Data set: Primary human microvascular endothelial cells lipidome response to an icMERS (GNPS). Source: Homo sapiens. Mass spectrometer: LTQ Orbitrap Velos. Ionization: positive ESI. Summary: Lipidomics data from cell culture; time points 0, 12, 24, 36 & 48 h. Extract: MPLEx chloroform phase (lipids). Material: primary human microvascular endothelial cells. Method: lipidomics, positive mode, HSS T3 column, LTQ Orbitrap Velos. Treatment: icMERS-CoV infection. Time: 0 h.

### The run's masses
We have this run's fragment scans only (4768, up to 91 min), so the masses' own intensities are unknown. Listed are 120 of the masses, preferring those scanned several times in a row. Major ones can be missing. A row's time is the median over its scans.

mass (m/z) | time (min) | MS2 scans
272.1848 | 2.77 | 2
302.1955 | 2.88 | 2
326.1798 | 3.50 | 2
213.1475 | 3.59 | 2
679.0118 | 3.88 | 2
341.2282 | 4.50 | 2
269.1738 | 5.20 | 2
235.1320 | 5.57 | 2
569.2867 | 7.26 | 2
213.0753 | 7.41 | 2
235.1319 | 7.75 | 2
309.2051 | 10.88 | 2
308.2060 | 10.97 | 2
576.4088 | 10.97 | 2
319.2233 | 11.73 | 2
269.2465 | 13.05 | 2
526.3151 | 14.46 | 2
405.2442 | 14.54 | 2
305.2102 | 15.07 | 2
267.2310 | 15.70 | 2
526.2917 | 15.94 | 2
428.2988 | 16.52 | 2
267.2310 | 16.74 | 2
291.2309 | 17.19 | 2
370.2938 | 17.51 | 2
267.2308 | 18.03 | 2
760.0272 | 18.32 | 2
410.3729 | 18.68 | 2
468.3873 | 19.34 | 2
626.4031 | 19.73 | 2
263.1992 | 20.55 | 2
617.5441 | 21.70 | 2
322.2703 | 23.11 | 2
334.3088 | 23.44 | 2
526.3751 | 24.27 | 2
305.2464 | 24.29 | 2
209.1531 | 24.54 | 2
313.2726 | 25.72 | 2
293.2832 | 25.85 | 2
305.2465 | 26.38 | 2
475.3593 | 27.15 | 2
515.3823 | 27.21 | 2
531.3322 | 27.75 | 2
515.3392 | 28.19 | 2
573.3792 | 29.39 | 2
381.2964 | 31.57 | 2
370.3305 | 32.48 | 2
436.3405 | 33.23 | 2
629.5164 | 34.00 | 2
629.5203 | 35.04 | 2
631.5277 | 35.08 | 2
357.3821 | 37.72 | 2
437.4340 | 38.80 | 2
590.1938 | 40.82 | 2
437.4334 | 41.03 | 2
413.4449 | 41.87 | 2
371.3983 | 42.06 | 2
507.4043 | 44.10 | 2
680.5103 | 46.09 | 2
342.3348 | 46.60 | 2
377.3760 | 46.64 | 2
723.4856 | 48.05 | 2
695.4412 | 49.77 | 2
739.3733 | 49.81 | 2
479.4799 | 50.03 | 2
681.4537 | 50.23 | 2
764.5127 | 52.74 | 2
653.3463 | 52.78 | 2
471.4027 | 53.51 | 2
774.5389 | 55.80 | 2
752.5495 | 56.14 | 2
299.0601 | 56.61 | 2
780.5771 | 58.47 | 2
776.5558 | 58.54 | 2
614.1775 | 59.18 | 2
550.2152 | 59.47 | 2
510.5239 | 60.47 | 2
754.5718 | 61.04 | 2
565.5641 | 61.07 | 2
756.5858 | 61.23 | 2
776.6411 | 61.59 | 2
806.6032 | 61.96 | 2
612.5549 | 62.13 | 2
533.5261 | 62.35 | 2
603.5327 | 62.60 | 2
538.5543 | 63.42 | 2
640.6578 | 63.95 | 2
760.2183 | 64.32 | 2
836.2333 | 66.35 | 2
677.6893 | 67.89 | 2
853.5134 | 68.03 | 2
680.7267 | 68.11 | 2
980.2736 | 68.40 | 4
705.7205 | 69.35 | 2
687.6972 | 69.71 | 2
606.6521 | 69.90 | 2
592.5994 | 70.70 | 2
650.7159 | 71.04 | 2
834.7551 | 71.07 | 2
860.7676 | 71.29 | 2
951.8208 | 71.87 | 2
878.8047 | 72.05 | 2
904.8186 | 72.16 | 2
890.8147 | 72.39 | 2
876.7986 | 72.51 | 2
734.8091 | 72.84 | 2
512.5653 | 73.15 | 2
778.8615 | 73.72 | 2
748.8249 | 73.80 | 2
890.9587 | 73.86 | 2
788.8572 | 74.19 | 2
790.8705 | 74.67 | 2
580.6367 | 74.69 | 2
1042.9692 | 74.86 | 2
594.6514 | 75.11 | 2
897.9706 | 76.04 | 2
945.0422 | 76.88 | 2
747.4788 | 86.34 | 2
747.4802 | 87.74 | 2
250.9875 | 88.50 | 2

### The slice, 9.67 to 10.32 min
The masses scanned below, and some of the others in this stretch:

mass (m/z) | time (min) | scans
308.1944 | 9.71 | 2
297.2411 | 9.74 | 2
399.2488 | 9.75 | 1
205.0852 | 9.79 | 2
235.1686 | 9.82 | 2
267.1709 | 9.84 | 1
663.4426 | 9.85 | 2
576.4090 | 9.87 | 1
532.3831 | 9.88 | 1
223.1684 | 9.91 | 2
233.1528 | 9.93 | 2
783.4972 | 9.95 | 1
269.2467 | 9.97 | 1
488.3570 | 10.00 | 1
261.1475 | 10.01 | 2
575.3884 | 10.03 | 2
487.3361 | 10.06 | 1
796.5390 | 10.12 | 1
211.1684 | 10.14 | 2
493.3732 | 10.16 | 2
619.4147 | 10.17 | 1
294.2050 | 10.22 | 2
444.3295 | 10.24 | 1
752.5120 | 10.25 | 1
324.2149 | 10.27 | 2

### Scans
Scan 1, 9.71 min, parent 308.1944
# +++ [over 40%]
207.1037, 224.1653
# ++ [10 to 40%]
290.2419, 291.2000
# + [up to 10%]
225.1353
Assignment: Likely formula C16H25N3O3 ([M+H]+, ion C16H26N3O3+). This scan alone may not settle the call.
Peak assignments: 207.1037 C15H13N+•

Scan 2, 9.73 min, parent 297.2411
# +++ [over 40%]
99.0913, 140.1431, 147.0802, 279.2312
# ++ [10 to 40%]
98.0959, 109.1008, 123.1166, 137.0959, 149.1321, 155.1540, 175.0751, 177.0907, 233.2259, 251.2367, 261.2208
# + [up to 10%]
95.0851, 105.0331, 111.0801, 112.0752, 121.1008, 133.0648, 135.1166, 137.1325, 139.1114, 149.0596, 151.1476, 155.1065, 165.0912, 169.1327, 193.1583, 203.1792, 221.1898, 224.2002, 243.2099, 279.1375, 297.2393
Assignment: Composition C18H33O3+; not identified further.

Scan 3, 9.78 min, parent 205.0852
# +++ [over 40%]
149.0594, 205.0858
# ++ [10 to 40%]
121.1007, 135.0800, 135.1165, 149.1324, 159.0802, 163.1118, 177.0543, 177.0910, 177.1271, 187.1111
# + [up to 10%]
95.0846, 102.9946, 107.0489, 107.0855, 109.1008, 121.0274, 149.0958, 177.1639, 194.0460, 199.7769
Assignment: Tentative composition C12H13O3+.
Peak assignments: 107.0489 C7H7O+ | 107.0855 C8H11+ | 121.0274 C7H5O2+ | 121.1007 C9H13+ | 135.0800 C9H11O+ | 149.0594 C9H9O2+ | 149.0958 C10H13O+ | 159.0802 C11H11O+ | 177.0543 C10H9O3+ | 177.0910 C11H13O2+ | 205.0858 C12H13O3+ precursor

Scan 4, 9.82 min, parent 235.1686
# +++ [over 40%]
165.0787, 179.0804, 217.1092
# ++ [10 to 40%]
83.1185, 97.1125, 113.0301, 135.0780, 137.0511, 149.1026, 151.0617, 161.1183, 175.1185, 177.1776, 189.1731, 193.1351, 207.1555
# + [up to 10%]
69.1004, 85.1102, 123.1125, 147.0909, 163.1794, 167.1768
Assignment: Composition C15H23O2+; not identified further. This scan alone may not settle the call. Some main peaks are unassigned, so the spectrum may be mixed.

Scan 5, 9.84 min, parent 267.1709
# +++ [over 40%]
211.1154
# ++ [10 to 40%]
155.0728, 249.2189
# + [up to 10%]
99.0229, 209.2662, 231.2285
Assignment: Tentative composition C12H28O4P+. This scan alone may not settle the call. Some main peaks are unassigned, so the spectrum may be mixed.

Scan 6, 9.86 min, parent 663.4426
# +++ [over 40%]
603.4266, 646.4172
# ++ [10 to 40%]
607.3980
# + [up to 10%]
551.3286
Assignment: Losses from the precursor: NH3 to 646.4172. Candidate ion formulas, none certain: C37H60N4NaO5+, score 0.32. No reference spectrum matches.

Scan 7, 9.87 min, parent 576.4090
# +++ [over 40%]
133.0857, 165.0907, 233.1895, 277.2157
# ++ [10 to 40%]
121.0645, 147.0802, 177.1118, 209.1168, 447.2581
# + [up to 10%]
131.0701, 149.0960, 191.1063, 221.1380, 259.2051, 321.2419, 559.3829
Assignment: Tentatively Anapoe-X-114, CC(C)(C)CC(C)(C)c1ccc(OCCOCCOCCOCCOCCOCCOCCOCCO)cc1 (C30H54O9, [M+NH4]+).
Ranked candidates for C30H54O9 [M+NH4]+: Anapoe-X-114, CC(C)(C)CC(C)(C)c1ccc(OCCOCCOCCOCCOCCOCCOCCOCCO)cc1 0.61 | other 0.39
Peak assignments: 121.0645 C8H9O+ | 131.0701 C6H11O3+ | 133.0857 C6H13O3+ | 147.0802 C10H11O+ | 149.0960 C10H13O+ | 165.0907 C10H13O2+ | 177.1118 C8H17O4+ | 191.1063 C12H15O2+ | 209.1168 C12H17O3+ | 221.1380 C10H21O5+ | 233.1895 C16H25O+ | 259.2051 C18H27O+ | 277.2157 C18H29O2+ | 447.2581 C22H39O9+ | 559.3829 C30H55O9+

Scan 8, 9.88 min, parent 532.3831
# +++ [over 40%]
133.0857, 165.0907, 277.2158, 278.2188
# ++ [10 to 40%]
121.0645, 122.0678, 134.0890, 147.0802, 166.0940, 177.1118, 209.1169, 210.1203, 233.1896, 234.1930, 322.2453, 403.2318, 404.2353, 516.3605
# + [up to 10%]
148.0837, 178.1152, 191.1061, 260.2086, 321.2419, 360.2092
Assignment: Tentatively CC(C)(C)CC(C)(C)c1ccc(OCCOCCOCCOCCOCCOCCOCCO)cc1 or a related isomer (C28H50O8, [M+NH4]+).
Ranked candidates for C28H50O8 [M+NH4]+: CC(C)(C)CC(C)(C)c1ccc(OCCOCCOCCOCCOCCOCCOCCO)cc1 0.42 | CCCCCC(C)(C)c1ccc(OCCOCCOCCOCCOCCOCCOCCO)cc1 0.03 | other 0.55
Peak assignments: 121.0645 C8H9O+ | 147.0802 C10H11O+ | 165.0907 C10H13O2+ | 191.1061 C12H15O2+ | 209.1169 C12H17O3+ | 233.1896 C16H25O+ | 277.2158 C18H29O2+ | 403.2318 C20H35O8+

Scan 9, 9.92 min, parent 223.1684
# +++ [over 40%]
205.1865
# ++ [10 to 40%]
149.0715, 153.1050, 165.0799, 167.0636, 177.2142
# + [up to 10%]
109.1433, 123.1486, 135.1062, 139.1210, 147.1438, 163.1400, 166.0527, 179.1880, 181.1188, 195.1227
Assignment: Composition C14H23O2+; not identified further. This scan alone may not settle the call.

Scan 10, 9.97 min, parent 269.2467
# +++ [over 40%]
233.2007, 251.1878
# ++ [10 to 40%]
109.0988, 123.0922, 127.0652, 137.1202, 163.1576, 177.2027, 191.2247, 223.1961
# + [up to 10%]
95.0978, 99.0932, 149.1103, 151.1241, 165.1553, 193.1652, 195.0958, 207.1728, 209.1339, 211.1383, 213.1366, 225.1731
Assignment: Composition C17H33O2+; not identified further. This scan alone may not settle the call. Some main peaks are unassigned, so the spectrum may be mixed.

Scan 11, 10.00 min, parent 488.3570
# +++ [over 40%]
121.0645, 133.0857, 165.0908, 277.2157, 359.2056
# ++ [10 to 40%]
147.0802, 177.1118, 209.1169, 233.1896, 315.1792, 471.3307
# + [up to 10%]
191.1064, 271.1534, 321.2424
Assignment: [M+NH4]+ of C26H46O7, probably CC(C)(C)CC(C)(C)c1ccc(OCCOCCOCCOCCOCCOCCO)cc1.
Ranked candidates for C26H46O7 [M+NH4]+: CC(C)(C)CC(C)(C)c1ccc(OCCOCCOCCOCCOCCOCCO)cc1 0.73 | other 0.27
Peak assignments: 121.0645 C8H9O+ | 147.0802 C10H11O+ | 165.0908 C10H13O2+ | 191.1064 C12H15O2+ | 209.1169 C12H17O3+ | 233.1896 C16H25O+ (piece *CCOc1ccc(C(C)(C)CC(C)(C)C)cc1) | 271.1534 C14H23O5+ | 315.1792 C16H27O6+ | 359.2056 C18H31O7+ (piece *c1ccc(OCCOCCOCCOCCOCCOCCO)cc1) | 471.3307 C26H47O7+

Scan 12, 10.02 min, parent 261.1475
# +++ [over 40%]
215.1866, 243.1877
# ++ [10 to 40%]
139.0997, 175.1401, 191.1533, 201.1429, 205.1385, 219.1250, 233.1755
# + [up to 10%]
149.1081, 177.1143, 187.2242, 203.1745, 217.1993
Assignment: Composition C16H21O3+; not identified further. This scan alone may not settle the call. Some main peaks are unassigned, so the spectrum may be mixed.

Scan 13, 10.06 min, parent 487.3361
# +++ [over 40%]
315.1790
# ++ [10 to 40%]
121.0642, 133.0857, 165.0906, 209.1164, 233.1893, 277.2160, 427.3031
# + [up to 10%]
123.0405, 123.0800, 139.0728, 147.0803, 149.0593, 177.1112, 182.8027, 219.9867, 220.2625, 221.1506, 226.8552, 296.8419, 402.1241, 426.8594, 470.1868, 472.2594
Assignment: Fragments with one fitting formula: 133.0857 C6H13O3+, 123.0800 C8H11O+, 121.0642 C8H9O+. Commonly read as 133.0857 (polyethylene glycol unit), though other structures fit. No formula scored well. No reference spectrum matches.

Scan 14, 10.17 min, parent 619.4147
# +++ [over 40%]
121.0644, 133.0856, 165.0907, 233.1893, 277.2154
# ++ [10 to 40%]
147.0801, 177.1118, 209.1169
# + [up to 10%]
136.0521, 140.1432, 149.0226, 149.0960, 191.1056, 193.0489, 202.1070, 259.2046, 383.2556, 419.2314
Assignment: Fragments with one fitting formula: 149.0960 C10H13O+, 140.1432 C9H18N+, 133.0856 C6H13O3+, 121.0644 C8H9O+. Commonly read as 133.0856 (polyethylene glycol unit), though other structures fit. Candidate ion formulas, none certain: C31H59N2O10+, score 0.38. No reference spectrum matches.

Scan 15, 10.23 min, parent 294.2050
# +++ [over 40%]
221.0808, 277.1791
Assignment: Tentative composition C17H28NO3+.
Peak assignments: 277.1791 C17H25O3+

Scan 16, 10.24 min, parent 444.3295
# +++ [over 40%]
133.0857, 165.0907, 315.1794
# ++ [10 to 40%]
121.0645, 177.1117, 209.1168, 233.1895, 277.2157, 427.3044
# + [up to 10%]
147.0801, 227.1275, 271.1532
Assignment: [M+NH4]+ of C24H42O6, probably CC(C)(C)CC(C)(C)c1ccc(OCCOCCOCCOCCOCCO)cc1.
Ranked candidates for C24H42O6 [M+NH4]+: CC(C)(C)CC(C)(C)c1ccc(OCCOCCOCCOCCOCCO)cc1 0.71 | CCCCCC(C)(C)c1ccc(OCCOCCOCCOCCOCCO)cc1 0.04 | other 0.25
Peak assignments: 121.0645 C8H9O+ | 147.0801 C10H11O+ | 165.0907 C10H13O2+ | 209.1168 C12H17O3+ | 227.1275 C12H19O4+ | 233.1895 C16H25O+ (piece *CCOc1ccc(C(C)(C)CC(C)(C)C)cc1) | 271.1532 C14H23O5+ | 315.1794 C16H27O6+ (piece *c1ccc(OCCOCCOCCOCCOCCO)cc1) | 427.3044 C24H43O6+

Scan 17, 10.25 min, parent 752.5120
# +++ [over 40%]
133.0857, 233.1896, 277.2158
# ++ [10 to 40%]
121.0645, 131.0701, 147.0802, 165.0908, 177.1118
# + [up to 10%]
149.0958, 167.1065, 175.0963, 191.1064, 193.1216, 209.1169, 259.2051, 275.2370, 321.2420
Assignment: Tentatively CC(C)(C)CC(C)(C)c1ccc(OCCOCCOCCOCCOCCOCCOCCOCCOCCOCCOCCOCCO)cc1 or a related isomer (C38H70O13, [M+NH4]+).
Ranked candidates for C38H70O13 [M+NH4]+: CC(C)(C)CC(C)(C)c1ccc(OCCOCCOCCOCCOCCOCCOCCOCCOCCOCCOCCOCCO)cc1 0.25 | CCCCCCCCc1ccc(OCCOCCOCCOCCOCCOCCOCCOCCOCCOCCOCCOCCO)cc1 0.17 | other 0.58
Peak assignments: 121.0645 C8H9O+ | 131.0701 C6H11O3+ | 133.0857 C6H13O3+ | 147.0802 C10H11O+ | 149.0958 C10H13O+ | 165.0908 C10H13O2+ | 167.1065 C10H15O2+ | 175.0963 C8H15O4+ | 177.1118 C8H17O4+ | 191.1064 C12H15O2+ | 193.1216 C12H17O2+ | 209.1169 C12H17O3+ | 233.1896 C16H25O+ | 259.2051 C18H27O+ | 275.2370 C19H31O+ | 277.2158 C18H29O2+ | 321.2420 C20H33O3+

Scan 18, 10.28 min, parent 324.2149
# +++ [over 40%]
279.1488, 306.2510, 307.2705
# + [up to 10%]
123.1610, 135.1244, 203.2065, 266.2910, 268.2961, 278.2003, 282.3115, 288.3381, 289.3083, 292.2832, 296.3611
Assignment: Tentative composition C18H30NO4+. This scan alone may not settle the call.

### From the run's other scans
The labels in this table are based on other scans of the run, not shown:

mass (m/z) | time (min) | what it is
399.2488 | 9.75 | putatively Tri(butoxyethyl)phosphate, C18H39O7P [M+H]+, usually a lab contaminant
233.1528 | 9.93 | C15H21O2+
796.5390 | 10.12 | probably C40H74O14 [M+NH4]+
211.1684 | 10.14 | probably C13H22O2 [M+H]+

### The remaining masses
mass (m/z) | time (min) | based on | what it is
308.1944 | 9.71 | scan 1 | probably C16H25N3O3 [M+H]+
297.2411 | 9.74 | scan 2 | probably C18H33O3+
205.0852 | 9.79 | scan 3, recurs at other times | tentatively C12H13O3+ (perhaps background, or a peak's tail)
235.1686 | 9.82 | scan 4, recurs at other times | probably C15H23O2+ (the spectrum may be mixed) (perhaps background, or a peak's tail)
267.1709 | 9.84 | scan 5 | tentatively C12H28O4P+ (the spectrum may be mixed)
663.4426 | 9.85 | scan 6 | no label
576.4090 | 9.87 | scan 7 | tentatively Anapoe-X-114, C30H54O9 [M+NH4]+, usually a lab contaminant
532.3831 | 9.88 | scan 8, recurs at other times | tentatively CC(C)(C)CC(C)(C)c1ccc(OCCOCCOCCOCCOCCOCCOCCO)cc1 or an isomer, C28H50O8 [M+NH4]+, usually a lab contaminant (perhaps background, or a peak's tail)
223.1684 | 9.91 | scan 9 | probably C14H23O2+
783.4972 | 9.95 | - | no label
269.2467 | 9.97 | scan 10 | probably C17H33O2+ (the spectrum may be mixed)
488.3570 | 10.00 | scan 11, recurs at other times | likely CC(C)(C)CC(C)(C)c1ccc(OCCOCCOCCOCCOCCOCCO)cc1, C26H46O7 [M+NH4]+, usually a lab contaminant (perhaps background, or a peak's tail)
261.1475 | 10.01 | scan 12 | probably C16H21O3+ (the spectrum may be mixed)
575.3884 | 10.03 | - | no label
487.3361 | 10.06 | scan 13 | no label
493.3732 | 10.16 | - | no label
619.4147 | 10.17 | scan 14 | no label
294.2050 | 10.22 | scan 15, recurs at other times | tentatively C17H28NO3+ (perhaps background, or a peak's tail)
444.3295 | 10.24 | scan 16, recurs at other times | likely CC(C)(C)CC(C)(C)c1ccc(OCCOCCOCCOCCOCCO)cc1, C24H42O6 [M+NH4]+, usually a lab contaminant (perhaps background, or a peak's tail)
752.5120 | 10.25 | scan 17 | tentatively CC(C)(C)CC(C)(C)c1ccc(OCCOCCOCCOCCOCCOCCOCCOCCOCCOCCOCCOCCO)cc1 or an isomer, C38H70O13 [M+NH4]+, usually a lab contaminant
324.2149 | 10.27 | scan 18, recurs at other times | tentatively C18H30NO4+ (perhaps background, or a peak's tail)